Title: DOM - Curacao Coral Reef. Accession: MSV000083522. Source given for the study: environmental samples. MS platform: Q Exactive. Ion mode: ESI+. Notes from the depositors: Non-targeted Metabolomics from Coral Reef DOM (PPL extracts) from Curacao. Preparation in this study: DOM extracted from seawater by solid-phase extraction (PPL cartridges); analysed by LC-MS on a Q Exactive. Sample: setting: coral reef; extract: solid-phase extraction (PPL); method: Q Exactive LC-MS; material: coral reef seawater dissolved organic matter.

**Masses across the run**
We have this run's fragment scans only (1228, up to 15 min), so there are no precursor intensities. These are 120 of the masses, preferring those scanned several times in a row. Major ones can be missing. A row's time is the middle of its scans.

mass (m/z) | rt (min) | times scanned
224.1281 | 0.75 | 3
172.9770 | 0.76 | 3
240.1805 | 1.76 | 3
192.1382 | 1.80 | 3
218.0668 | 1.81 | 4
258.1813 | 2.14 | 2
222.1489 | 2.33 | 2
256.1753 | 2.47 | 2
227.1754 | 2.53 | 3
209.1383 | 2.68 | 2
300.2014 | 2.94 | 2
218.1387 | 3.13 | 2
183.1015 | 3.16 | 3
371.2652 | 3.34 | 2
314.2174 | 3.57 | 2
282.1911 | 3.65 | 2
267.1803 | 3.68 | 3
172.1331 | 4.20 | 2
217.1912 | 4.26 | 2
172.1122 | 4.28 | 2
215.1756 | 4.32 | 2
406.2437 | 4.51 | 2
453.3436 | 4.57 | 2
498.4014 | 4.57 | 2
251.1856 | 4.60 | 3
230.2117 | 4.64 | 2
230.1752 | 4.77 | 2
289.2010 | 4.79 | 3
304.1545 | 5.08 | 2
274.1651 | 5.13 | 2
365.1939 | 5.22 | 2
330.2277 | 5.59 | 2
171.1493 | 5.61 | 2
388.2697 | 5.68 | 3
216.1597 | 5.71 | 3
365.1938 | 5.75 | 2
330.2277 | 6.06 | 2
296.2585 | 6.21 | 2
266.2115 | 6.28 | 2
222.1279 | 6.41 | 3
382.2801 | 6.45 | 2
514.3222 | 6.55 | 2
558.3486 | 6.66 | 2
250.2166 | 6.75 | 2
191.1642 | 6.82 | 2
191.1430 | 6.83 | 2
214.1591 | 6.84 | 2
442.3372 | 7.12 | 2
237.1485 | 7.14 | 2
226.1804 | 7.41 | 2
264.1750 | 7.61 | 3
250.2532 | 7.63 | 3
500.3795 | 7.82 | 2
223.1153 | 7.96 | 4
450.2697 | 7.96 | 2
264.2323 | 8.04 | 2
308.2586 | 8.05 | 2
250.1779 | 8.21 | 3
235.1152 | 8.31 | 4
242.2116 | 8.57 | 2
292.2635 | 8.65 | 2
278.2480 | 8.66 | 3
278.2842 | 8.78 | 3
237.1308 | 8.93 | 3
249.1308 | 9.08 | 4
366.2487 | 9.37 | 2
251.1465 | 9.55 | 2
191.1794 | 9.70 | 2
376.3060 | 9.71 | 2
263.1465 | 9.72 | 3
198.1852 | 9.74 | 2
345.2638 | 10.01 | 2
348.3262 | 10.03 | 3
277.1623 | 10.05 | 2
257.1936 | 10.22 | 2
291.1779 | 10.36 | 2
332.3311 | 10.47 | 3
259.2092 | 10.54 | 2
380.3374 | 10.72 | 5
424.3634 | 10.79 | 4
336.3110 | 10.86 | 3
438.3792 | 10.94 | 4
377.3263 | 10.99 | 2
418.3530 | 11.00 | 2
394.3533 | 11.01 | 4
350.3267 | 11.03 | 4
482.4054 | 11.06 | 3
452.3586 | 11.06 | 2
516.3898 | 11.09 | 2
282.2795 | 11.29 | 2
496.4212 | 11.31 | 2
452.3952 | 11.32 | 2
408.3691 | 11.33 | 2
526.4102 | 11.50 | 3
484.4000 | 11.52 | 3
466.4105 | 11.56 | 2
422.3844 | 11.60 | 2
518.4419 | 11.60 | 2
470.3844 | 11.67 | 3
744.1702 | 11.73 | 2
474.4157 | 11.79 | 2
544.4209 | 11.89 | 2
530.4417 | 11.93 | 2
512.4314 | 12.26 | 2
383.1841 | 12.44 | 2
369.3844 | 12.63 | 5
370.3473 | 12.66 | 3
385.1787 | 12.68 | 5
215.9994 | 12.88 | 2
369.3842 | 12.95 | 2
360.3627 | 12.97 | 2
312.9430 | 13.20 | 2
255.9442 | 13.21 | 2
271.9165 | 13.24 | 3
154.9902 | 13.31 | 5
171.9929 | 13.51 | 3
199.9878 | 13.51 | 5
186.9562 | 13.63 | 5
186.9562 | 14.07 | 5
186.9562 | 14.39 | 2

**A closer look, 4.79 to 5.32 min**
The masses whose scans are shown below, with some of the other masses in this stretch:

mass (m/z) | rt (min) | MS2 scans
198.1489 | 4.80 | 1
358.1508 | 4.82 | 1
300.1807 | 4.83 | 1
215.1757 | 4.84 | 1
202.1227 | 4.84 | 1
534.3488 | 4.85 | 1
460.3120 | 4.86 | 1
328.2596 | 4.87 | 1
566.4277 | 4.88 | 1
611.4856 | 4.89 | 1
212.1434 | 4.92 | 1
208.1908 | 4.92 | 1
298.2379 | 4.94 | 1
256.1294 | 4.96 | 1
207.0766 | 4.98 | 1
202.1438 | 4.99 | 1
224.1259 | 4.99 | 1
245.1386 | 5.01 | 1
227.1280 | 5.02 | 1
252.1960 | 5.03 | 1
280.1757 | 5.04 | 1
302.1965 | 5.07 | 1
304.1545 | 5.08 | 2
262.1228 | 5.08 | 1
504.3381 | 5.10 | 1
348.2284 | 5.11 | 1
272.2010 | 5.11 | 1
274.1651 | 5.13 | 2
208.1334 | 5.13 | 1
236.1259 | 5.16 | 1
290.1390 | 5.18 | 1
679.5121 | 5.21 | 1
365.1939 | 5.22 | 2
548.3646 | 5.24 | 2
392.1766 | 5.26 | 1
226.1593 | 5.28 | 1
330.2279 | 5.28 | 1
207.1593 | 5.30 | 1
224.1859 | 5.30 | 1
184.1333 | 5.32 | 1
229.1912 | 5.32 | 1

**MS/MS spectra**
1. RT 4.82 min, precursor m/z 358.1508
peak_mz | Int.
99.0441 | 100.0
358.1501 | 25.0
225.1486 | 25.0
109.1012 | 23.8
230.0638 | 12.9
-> Tentative formulas, best first: C16H24NO8+, score 0.70. If C16H24NO8+: fragments: 225.1486 C13H21O3+, 109.1012 C8H13+, 99.0441 C5H7O2+.

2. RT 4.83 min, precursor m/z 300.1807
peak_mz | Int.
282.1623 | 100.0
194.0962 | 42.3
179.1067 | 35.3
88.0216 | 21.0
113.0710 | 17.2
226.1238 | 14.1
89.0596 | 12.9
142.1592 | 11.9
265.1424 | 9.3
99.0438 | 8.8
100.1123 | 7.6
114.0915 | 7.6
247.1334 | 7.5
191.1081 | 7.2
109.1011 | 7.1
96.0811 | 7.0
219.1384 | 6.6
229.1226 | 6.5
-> Low-mass fragments fit 142.1592 C9H20N+, 114.0915 C6H12NO+, 113.0710 C5H9N2O+, 109.1011 C8H13+, 100.1123 C6H14N+, 99.0438 C5H7O2+, 96.0811 C6H10N+, 89.0596 C4H9O2+.

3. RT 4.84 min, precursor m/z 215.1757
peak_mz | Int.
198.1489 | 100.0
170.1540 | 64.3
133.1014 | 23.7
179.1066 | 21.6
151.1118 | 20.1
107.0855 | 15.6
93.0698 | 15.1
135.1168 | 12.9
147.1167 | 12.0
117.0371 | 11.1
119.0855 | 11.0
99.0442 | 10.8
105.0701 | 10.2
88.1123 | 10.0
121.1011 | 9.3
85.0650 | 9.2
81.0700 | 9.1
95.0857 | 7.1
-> Likely formula C11H22N2O2 ([M+H]+, ion C11H23N2O2+). Confidence 0.95.
Assigned peaks: m/z 81.0700 C6H9+; m/z 85.0650 C5H9O+; m/z 88.1123 C5H14N+; m/z 93.0698 C7H9+; m/z 95.0857 C7H11+; m/z 99.0442 C5H7O2+; m/z 105.0701 C8H9+; m/z 107.0855 C8H11+; m/z 119.0855 C9H11+; m/z 121.1011 C9H13+; m/z 133.1014 C10H13+; m/z 135.1168 C10H15+; m/z 151.1118 C10H15O+; m/z 170.1540 C10H20NO+ loss of CH3NO; m/z 198.1489 C11H20NO2+ loss of NH3
Chance of each structure for C11H22N2O2 [M+H]+: N'-pentylhexanediamide, CCCCCNC(=O)CCCCC(N)=O 0.21; N'-(3-methylbutyl)hexanediamide, CC(C)CCNC(=O)CCCCC(N)=O 0.03; not listed 0.76

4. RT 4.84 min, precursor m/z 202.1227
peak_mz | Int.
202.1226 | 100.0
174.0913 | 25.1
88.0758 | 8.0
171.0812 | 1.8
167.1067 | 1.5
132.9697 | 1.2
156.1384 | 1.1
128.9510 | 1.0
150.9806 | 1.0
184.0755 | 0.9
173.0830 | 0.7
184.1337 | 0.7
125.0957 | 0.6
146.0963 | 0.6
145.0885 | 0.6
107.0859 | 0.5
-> Composition C13H16NO+; not identified further. Confidence 0.99. Likely class: Quinolines and derivatives.
Assigned peaks: m/z 88.0758 C4H10NO+; m/z 171.0812 C12H11O+ loss of CH5N; m/z 174.0913 C11H12NO+ loss of C2H4; m/z 202.1226 C13H16NO+ (precursor)
Chance of each structure for C13H15NO [M+H]+: 6-ethoxy-2,4-dimethylquinoline, CCOc1ccc2nc(C)cc(C)c2c1 0.21; not listed 0.79

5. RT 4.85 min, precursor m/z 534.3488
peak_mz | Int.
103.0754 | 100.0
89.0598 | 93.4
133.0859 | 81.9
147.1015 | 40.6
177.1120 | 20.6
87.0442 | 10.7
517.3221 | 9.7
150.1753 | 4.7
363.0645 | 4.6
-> [M+NH4]+ of C23H48O12, probably COCCOCCOCCOCCOCCOCCOCCOCCOCCOCCOCCO. Confidence 0.77. Likely class: Organooxygen compounds.
Assigned peaks: m/z 87.0442 C4H7O2+; m/z 89.0598 C4H9O2+; m/z 103.0754 C5H11O2+; m/z 133.0859 C6H13O3+; m/z 147.1015 C7H15O3+; m/z 177.1120 C8H17O4+; m/z 517.3221 C23H49O12+ loss of NH3
Chance of each structure for C23H48O12 [M+NH4]+: COCCOCCOCCOCCOCCOCCOCCOCCOCCOCCOCCO 0.77; not listed 0.23

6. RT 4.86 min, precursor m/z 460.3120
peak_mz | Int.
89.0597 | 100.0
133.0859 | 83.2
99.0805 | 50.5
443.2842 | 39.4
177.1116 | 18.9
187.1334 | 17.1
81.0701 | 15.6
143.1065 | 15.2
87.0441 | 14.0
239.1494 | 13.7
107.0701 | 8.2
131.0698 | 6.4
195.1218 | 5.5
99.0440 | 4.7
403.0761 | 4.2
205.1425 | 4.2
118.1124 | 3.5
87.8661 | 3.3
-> Likely formula C20H42O10 ([M+NH4]+, ion C20H46NO10+). Confidence 0.99. Likely class: Organooxygen compounds.
Assigned peaks: m/z 81.0701 C6H9+; m/z 87.0441 C4H7O2+; m/z 89.0597 C4H9O2+; m/z 99.0440 C5H7O2+; m/z 99.0805 C6H11O+; m/z 107.0701 C4H11O3+; m/z 131.0698 C6H11O3+; m/z 133.0859 C6H13O3+; m/z 143.1065 C8H15O2+; m/z 177.1116 C8H17O4+; m/z 187.1334 C10H19O3+; m/z 195.1218 C8H19O5+; m/z 205.1425 C10H21O4+; m/z 239.1494 C10H23O6+; m/z 443.2842 C20H43O10+ loss of NH3

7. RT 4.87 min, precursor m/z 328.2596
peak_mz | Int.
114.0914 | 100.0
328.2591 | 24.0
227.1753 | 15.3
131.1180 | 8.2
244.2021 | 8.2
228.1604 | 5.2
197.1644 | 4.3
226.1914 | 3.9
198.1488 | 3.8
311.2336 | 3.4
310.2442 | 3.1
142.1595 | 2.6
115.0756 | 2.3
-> Likely formula C17H33N3O3 ([M+H]+, ion C17H34N3O3+). Confidence 0.93. Likely class: Fatty Acyls.
Assigned peaks: m/z 114.0914 C6H12NO+; m/z 131.1180 C6H15N2O+; m/z 197.1644 C11H21N2O+; m/z 227.1753 C12H23N2O2+; m/z 244.2021 C12H26N3O2+ loss of C5H8O; m/z 328.2591 C17H34N3O3+ (precursor)
Chance of each structure for C17H33N3O3 [M+H]+: CCCCC(=O)NCCCCCC(=O)NCCCCCC(N)=O (in silico) 0.15; not listed 0.85

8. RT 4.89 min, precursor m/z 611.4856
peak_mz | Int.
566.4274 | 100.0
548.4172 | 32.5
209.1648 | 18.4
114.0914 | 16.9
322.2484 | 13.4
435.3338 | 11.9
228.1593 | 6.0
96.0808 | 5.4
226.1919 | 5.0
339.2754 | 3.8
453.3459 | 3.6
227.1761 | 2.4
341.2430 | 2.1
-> Mass differences fit C2H7N to 566.4274. Low-mass fragments fit 114.0914 C6H12NO+, 96.0808 C6H10N+.

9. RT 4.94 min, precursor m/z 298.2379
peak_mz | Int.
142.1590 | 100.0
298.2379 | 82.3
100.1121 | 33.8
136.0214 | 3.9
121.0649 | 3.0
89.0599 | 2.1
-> Tentative composition C17H32NO3+. Confidence 0.65.
Assigned peaks: m/z 100.1121 C6H14N+; m/z 142.1590 C9H20N+; m/z 298.2379 C17H32NO3+ (precursor)

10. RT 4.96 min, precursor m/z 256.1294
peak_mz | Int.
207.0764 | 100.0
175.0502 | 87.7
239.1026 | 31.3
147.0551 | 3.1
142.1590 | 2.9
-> Likely formula C11H14N2O4 ([M+NH4]+, ion C11H18N3O4+). Confidence 0.98. Likely class: Benzene and substituted derivatives.
Assigned peaks: m/z 175.0502 C9H7N2O2+; m/z 207.0764 C10H11N2O3+; m/z 239.1026 C11H15N2O4+ loss of NH3
Chance of each structure for C11H14N2O4 [M+NH4]+: Obtucarbamate A, COC(=O)Nc1ccc(C)c(NC(=O)OC)c1 0.21; Obtucarbamate B, COC(=O)Nc1cccc(NC(=O)OC)c1C 0.04; not listed 0.75

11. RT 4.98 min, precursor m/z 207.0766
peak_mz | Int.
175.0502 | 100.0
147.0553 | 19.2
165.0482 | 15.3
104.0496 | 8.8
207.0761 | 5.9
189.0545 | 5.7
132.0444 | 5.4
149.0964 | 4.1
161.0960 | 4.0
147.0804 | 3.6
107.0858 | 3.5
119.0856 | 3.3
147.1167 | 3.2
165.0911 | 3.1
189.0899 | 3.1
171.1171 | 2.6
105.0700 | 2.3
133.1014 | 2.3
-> Likely formula C10H10N2O3 ([M+H]+, ion C10H11N2O3+). Confidence 0.70.
Assigned peaks: m/z 104.0496 C7H6N+; m/z 132.0444 C8H6NO+ loss of C2H5NO2; m/z 147.0553 C8H7N2O+ loss of C2H4O2; m/z 175.0502 C9H7N2O2+ loss of CH4O; m/z 207.0761 C10H11N2O3+ (precursor)

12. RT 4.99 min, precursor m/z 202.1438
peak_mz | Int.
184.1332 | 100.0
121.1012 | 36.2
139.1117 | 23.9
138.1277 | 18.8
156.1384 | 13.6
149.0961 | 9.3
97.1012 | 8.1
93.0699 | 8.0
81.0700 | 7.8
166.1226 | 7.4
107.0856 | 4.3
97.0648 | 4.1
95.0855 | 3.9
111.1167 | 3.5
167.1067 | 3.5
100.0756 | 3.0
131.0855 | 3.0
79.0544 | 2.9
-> Tentatively 10-amino-10-oxodecanoic acid, NC(=O)CCCCCCCCC(=O)O (C10H19NO3, [M+H]+). Confidence 0.62. Likely class: Fatty Acyls.
Assigned peaks: m/z 81.0700 C6H9+; m/z 93.0699 C7H9+; m/z 97.0648 C6H9O+; m/z 97.1012 C7H13+; m/z 107.0856 C8H11+; m/z 121.1012 C9H13+; m/z 138.1277 C9H16N+ loss of CH2O2 + H2O; m/z 139.1117 C9H15O+ loss of CH5NO2; m/z 149.0961 C10H13O+ loss of 2 H2O + NH3; m/z 156.1384 C9H18NO+ loss of CH2O2; m/z 166.1226 C10H16NO+ loss of 2 H2O; m/z 184.1332 C10H18NO2+ loss of H2O
Chance of each structure for C10H19NO3 [M+H]+: 10-amino-10-oxodecanoic acid, NC(=O)CCCCCCCCC(=O)O 0.62; 8-amino-3,6-dimethyl-8-oxooctanoic acid, CC(CCC(C)CC(=O)O)CC(N)=O 0.08; not listed 0.30

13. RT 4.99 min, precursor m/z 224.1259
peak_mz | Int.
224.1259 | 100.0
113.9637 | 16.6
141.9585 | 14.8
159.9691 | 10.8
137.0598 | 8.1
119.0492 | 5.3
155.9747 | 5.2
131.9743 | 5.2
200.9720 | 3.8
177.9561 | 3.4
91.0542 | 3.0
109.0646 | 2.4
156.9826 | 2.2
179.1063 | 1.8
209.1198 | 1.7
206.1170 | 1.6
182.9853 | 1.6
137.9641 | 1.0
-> Appears at about the same time as scan 12, and the two masses fit one molecule, C10H19NO3, as [M+H]+ there and [M+Na]+ here. That would make the ion C10H19NNaO3+.

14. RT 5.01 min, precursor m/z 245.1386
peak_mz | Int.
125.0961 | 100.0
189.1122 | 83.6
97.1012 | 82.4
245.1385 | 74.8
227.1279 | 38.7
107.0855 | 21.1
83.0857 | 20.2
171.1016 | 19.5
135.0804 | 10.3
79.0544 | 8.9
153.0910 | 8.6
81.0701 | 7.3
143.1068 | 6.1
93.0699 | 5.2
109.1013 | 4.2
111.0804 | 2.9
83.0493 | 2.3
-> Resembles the [M+H]+ spectrum of Diethyl 2-methyl-3-oxosuccinate (CCOC(=O)C(=O)C(C)C(=O)OCC, m/z 203.0914); the precursor differs by +C3H6. So [M+H]+ of C12H20O5. Treat the relationship as a lead only.
Assigned peaks: m/z 79.0544 C6H7+; m/z 81.0701 C6H9+; m/z 83.0857 C6H11+; m/z 93.0699 C7H9+; m/z 97.1012 C7H13+; m/z 107.0855 C8H11+; m/z 109.1013 C8H13+; m/z 111.0804 C7H11O+; m/z 125.0961 C8H13O+; m/z 135.0804 C9H11O+; m/z 153.0910 C9H13O2+ loss of C3H8O3; m/z 171.1016 C9H15O3+ loss of C3H6O2; m/z 189.1122 C9H17O4+ loss of C3H4O; m/z 245.1385 C12H21O5+ (precursor)

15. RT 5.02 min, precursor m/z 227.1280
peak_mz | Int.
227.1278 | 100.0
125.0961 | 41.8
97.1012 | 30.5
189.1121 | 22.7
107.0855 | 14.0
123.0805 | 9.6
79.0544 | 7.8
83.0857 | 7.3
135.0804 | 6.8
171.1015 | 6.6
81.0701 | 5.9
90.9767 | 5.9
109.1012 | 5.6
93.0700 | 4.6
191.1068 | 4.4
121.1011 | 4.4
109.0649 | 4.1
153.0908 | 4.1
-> Elutes with scan 14, and the two masses fit one molecule, C12H20O5, as [M+H]+ there and [M+H-H2O]+ here. So this ion is probably C12H19O4+.
Assigned peaks: m/z 79.0544 C6H7+; m/z 81.0701 C6H9+; m/z 83.0857 C6H11+; m/z 93.0700 C7H9+; m/z 97.1012 C7H13+; m/z 107.0855 C8H11+; m/z 109.0649 C7H9O+; m/z 109.1012 C8H13+; m/z 121.1011 C9H13+; m/z 123.0805 C8H11O+; m/z 125.0961 C8H13O+; m/z 135.0804 C9H11O+ loss of C3H8O3; m/z 153.0908 C9H13O2+ loss of C3H6O2; m/z 171.1015 C9H15O3+ loss of C3H4O; m/z 189.1121 C9H17O4+ loss of C3H2; m/z 191.1068 C12H15O2+ loss of 2 H2O; m/z 227.1278 C12H19O4+ (precursor)

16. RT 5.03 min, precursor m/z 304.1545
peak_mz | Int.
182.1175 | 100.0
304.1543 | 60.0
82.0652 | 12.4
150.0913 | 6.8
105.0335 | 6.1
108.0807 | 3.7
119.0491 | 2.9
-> Neutral formula C17H21NO4 ([M+H]+); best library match Cocaine, SMILES COC(=O)C1C(OC(=O)c2ccccc2)CC2CCC1N2C. (Benzenoids / Benzene and substituted derivatives).
Assigned peaks: m/z 82.0652 C5H8N+; m/z 105.0335 C7H5O+ benzoyl; m/z 108.0807 C7H10N+; m/z 119.0491 C8H7O+; m/z 150.0913 C9H12NO+; m/z 182.1175 C10H16NO2+; m/z 304.1543 C17H22NO4+ (precursor)

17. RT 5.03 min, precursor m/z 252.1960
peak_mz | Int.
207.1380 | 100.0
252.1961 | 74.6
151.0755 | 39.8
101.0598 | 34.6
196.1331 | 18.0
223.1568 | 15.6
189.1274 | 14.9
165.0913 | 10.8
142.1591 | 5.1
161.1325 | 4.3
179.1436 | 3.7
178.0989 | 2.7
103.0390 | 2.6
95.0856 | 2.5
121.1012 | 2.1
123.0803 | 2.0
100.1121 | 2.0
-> Composition C15H26NO2+; not identified further. Confidence 0.99.
Assigned peaks: m/z 101.0598 C5H9O2+; m/z 142.1591 C9H20N+; m/z 151.0755 C9H11O2+; m/z 161.1325 C12H17+ loss of C3H9NO2; m/z 165.0913 C10H13O2+ loss of C5H13N; m/z 189.1274 C13H17O+; m/z 196.1331 C11H18NO2+ loss of C4H8; m/z 207.1380 C13H19O2+ loss of C2H7N; m/z 223.1568 C13H21NO2+•; m/z 252.1961 C15H26NO2+ (precursor)

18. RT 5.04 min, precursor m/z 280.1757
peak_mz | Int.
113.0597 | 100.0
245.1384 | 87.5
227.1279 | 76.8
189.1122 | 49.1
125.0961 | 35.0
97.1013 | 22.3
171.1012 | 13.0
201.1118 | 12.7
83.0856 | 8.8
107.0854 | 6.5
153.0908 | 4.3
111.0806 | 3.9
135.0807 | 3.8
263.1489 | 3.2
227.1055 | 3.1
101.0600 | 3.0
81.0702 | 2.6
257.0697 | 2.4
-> Likely formula C12H22O6 ([M+NH4]+, ion C12H26NO6+). Confidence 0.98.
Assigned peaks: m/z 83.0856 C6H11+; m/z 97.1013 C7H13+; m/z 107.0854 C8H11+; m/z 113.0597 C6H9O2+; m/z 125.0961 C8H13O+; m/z 153.0908 C9H13O2+; m/z 171.1012 C9H15O3+; m/z 189.1122 C9H17O4+ loss of C3H9NO2; m/z 201.1118 C10H17O4+; m/z 227.1279 C12H19O4+ loss of 2 H2O + NH3; m/z 245.1384 C12H21O5+ loss of H2O + NH3

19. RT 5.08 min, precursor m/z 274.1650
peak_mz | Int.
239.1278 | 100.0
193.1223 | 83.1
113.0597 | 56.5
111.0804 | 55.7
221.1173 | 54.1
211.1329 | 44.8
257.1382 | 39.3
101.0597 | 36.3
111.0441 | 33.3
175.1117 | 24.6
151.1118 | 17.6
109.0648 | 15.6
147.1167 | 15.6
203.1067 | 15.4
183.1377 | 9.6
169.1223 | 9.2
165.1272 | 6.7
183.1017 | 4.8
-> Composition C13H24NO5+; not identified further. Confidence 1.00.
Assigned peaks: m/z 101.0597 C5H9O2+; m/z 109.0648 C7H9O+; m/z 111.0441 C6H7O2+; m/z 111.0804 C7H11O+; m/z 113.0597 C6H9O2+; m/z 147.1167 C11H15+; m/z 151.1118 C10H15O+; m/z 165.1272 C11H17O+; m/z 169.1223 C10H17O2+; m/z 175.1117 C12H15O+; m/z 183.1017 C10H15O3+ loss of C3H9NO2; m/z 183.1377 C11H19O2+ loss of C2H5NO3; m/z 193.1223 C12H17O2+; m/z 203.1067 C13H15O2+; m/z 211.1329 C12H19O3+ loss of CH5NO2; m/z 221.1173 C13H17O3+ loss of 2 H2O + NH3; m/z 239.1278 C13H19O4+ loss of H2O + NH3; m/z 257.1382 C13H21O5+ loss of NH3

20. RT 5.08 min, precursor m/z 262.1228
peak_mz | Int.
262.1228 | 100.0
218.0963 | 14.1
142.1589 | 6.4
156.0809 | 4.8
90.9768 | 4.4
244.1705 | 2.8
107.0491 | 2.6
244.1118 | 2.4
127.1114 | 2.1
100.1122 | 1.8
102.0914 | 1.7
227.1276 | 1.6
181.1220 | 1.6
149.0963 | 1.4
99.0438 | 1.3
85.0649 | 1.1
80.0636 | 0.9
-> Tentative composition C18H16NO+. Confidence 0.69.
Assigned peaks: m/z 85.0649 C5H9O+; m/z 107.0491 C7H7O+; m/z 156.0809 C11H10N+; m/z 218.0963 C16H12N+ loss of C2H4O; m/z 244.1118 C18H14N+ loss of H2O; m/z 262.1228 C18H16NO+ (precursor)
Chance of each structure for C18H15NO [M+H]+: Cn1c2c(c3ccccc31)C(=O)c1ccccc1CC2 0.11; not listed 0.89

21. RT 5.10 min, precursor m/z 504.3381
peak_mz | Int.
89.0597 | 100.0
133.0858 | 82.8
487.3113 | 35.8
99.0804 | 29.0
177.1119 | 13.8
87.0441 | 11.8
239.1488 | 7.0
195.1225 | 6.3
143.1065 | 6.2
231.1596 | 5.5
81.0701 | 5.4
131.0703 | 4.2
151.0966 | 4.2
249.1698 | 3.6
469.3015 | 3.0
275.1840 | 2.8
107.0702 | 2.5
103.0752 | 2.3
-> Likely formula C22H46O11 ([M+NH4]+, ion C22H50NO11+). Confidence 1.00. Likely class: Organooxygen compounds.
Assigned peaks: m/z 81.0701 C6H9+; m/z 87.0441 C4H7O2+; m/z 89.0597 C4H9O2+; m/z 99.0804 C6H11O+; m/z 131.0703 C6H11O3+; m/z 133.0858 C6H13O3+; m/z 143.1065 C8H15O2+; m/z 151.0966 C6H15O4+; m/z 177.1119 C8H17O4+; m/z 195.1225 C8H19O5+; m/z 231.1596 C12H23O4+; m/z 239.1488 C10H23O6+; m/z 487.3113 C22H47O11+ loss of NH3

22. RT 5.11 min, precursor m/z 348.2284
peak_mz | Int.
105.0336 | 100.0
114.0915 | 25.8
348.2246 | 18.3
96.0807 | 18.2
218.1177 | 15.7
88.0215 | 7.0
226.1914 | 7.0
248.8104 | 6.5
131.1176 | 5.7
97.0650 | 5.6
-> Tentative composition C19H30N3O3+. Confidence 0.59.
Assigned peaks: m/z 96.0807 C6H10N+; m/z 97.0650 C6H9O+; m/z 105.0336 C7H5O+; m/z 114.0915 C6H12NO+; m/z 131.1176 C6H15N2O+; m/z 218.1177 C13H16NO2+; m/z 226.1914 C12H24N3O+; m/z 348.2246 C19H30N3O3+ (precursor)

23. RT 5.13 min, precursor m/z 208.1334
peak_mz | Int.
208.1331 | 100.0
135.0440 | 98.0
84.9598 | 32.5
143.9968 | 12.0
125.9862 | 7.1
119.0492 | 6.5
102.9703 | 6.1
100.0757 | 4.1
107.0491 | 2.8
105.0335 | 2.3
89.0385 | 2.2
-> Composition C12H18NO2+; not identified further. Confidence 1.00. Likely class: Benzene and substituted derivatives.
Assigned peaks: m/z 100.0757 C5H10NO+; m/z 119.0492 C8H7O+ loss of C4H11NO; m/z 135.0440 C8H7O2+ loss of C4H11N; m/z 208.1331 C12H18NO2+ (precursor)

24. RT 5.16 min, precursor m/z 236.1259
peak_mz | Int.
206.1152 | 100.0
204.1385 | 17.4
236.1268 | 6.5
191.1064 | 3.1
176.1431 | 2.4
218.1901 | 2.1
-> Tentative composition C11H19NNaO3+. Confidence 0.59.
Assigned peaks: m/z 206.1152 C10H17NNaO2+ loss of CH2O; m/z 236.1268 C11H19NNaO3+ (precursor)

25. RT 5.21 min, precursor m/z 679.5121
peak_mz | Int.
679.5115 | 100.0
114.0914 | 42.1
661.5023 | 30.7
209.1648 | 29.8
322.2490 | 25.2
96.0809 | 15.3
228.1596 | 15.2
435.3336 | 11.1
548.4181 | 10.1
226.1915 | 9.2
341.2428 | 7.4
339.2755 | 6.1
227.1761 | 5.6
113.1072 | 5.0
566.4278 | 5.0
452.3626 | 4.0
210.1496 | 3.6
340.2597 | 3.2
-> Tentative composition C36H67N6O6+. Confidence 0.81.
Assigned peaks: m/z 96.0809 C6H10N+; m/z 113.1072 C6H13N2+; m/z 114.0914 C6H12NO+; m/z 209.1648 C12H21N2O+; m/z 210.1496 C12H20NO2+; m/z 226.1915 C12H24N3O+; m/z 227.1761 C12H23N2O2+; m/z 228.1596 C12H22NO3+; m/z 322.2490 C18H32N3O2+; m/z 339.2755 C18H35N4O2+; m/z 340.2597 C18H34N3O3+; m/z 341.2428 C18H33N2O4+; m/z 435.3336 C24H43N4O3+; m/z 566.4278 C30H56N5O5+; m/z 661.5023 C36H65N6O5+ loss of H2O; m/z 679.5115 C36H67N6O6+ (precursor)

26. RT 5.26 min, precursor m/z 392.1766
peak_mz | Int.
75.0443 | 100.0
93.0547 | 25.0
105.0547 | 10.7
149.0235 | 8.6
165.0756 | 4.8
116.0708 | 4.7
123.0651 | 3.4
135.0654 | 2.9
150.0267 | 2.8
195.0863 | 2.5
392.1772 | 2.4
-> Tentative composition C13H30NO12+. Confidence 0.55.
Assigned peaks: m/z 75.0443 C3H7O2+; m/z 93.0547 C3H9O3+; m/z 105.0547 C4H9O3+; m/z 149.0235 C8H5O3+; m/z 165.0756 C6H13O5+; m/z 392.1772 C13H30NO12+ (precursor)
Chance of each structure for C13H26O12 [M+NH4]+: COCOCOCOCOCOCOCOCOCOCOC(C)=O 0.22; not listed 0.78

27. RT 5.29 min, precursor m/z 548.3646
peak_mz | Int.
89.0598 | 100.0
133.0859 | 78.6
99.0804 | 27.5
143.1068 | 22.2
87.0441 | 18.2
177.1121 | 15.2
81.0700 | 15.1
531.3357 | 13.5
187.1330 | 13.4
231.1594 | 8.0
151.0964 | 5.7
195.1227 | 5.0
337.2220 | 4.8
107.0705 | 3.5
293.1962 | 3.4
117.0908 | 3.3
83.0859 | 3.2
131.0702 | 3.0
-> Likely formula C24H50O12 ([M+NH4]+, ion C24H54NO12+). Confidence 0.99. Likely class: Organooxygen compounds.
Assigned peaks: m/z 81.0700 C6H9+; m/z 87.0441 C4H7O2+; m/z 89.0598 C4H9O2+; m/z 99.0804 C6H11O+; m/z 133.0859 C6H13O3+; m/z 143.1068 C8H15O2+; m/z 151.0964 C6H15O4+; m/z 177.1121 C8H17O4+; m/z 187.1330 C10H19O3+; m/z 195.1227 C8H19O5+; m/z 231.1594 C12H23O4+; m/z 531.3357 C24H51O12+ loss of NH3

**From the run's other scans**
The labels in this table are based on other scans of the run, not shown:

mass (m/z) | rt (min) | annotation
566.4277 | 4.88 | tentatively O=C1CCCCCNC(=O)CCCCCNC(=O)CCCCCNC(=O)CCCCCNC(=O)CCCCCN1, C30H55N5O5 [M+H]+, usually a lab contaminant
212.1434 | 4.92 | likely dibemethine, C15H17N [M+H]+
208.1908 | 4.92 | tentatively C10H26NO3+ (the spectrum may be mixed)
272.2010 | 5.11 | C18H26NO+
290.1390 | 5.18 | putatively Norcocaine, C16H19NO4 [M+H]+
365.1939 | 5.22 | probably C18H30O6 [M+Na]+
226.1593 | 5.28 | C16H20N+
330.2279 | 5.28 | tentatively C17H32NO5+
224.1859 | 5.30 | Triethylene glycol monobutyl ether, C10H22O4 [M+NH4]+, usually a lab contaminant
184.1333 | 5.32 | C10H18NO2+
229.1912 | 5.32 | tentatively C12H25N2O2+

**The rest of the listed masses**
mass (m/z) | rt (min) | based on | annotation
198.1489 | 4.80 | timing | probably [M+H-NH3]+ of the molecule that gives 215.1757 (C11H22N2O2)
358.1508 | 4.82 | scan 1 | not assigned
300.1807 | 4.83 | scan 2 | not assigned
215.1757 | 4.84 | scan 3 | probably C11H22N2O2 [M+H]+
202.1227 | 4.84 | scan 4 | C13H16NO+
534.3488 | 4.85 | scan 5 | likely COCCOCCOCCOCCOCCOCCOCCOCCOCCOCCOCCO, C23H48O12 [M+NH4]+, usually a lab contaminant
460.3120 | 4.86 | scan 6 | probably C20H42O10 [M+NH4]+, in a PEG-type series, so probably a contaminant
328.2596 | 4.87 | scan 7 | probably C17H33N3O3 [M+H]+
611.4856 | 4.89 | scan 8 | not assigned
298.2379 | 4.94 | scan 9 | tentatively C17H32NO3+
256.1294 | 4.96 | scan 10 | probably C11H14N2O4 [M+NH4]+
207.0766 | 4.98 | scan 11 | probably C10H10N2O3 [M+H]+
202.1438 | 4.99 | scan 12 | tentatively 10-amino-10-oxodecanoic acid, C10H19NO3 [M+H]+
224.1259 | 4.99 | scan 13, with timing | probably [M+Na]+ of the molecule that gives 202.1438 (tentatively 10-amino-10-oxodecanoic acid)
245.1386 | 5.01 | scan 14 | probably C12H20O5 [M+H]+
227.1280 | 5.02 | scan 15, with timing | probably [M+H-H2O]+ of the molecule that gives 245.1386 (C12H20O5)
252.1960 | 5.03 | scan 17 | C15H26NO2+
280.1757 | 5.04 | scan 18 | probably C12H22O6 [M+NH4]+
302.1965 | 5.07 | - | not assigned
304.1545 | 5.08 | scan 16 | putatively Cocaine, C17H21NO4 [M+H]+
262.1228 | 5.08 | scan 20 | tentatively C18H16NO+
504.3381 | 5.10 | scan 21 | probably C22H46O11 [M+NH4]+, in a PEG-type series, so probably a contaminant
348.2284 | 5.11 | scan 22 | tentatively C19H30N3O3+
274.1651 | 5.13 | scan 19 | C13H24NO5+
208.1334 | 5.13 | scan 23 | C12H18NO2+
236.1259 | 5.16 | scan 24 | tentatively C11H19NNaO3+
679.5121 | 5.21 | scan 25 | tentatively C36H67N6O6+
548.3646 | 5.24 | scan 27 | probably C24H50O12 [M+NH4]+, in a PEG-type series, so probably a contaminant
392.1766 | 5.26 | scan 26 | tentatively C13H30NO12+
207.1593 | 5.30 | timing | probably [M+H]+ of the molecule that gives 224.1859 (Triethylene glycol monobutyl ether), usually a lab contaminant

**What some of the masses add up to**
- At 4.84 min, 2 masses probably come from one molecule, C11H22N2O2: 215.1757 [M+H]+ and 198.1489 [M+H-NH3]+.
- At 4.99 min, 2 masses probably come from one molecule, tentatively 10-amino-10-oxodecanoic acid (C10H19NO3): 202.1438 [M+H]+ and 224.1259 [M+Na]+.
- At 5.01 min, 2 masses probably come from one molecule, C12H20O5: 245.1386 [M+H]+ and 227.1280 [M+H-H2O]+.
- At 5.30 min, 2 masses probably come from one molecule, Triethylene glycol monobutyl ether (C10H22O4), usually a lab contaminant: 224.1859 [M+NH4]+ and 207.1593 [M+H]+.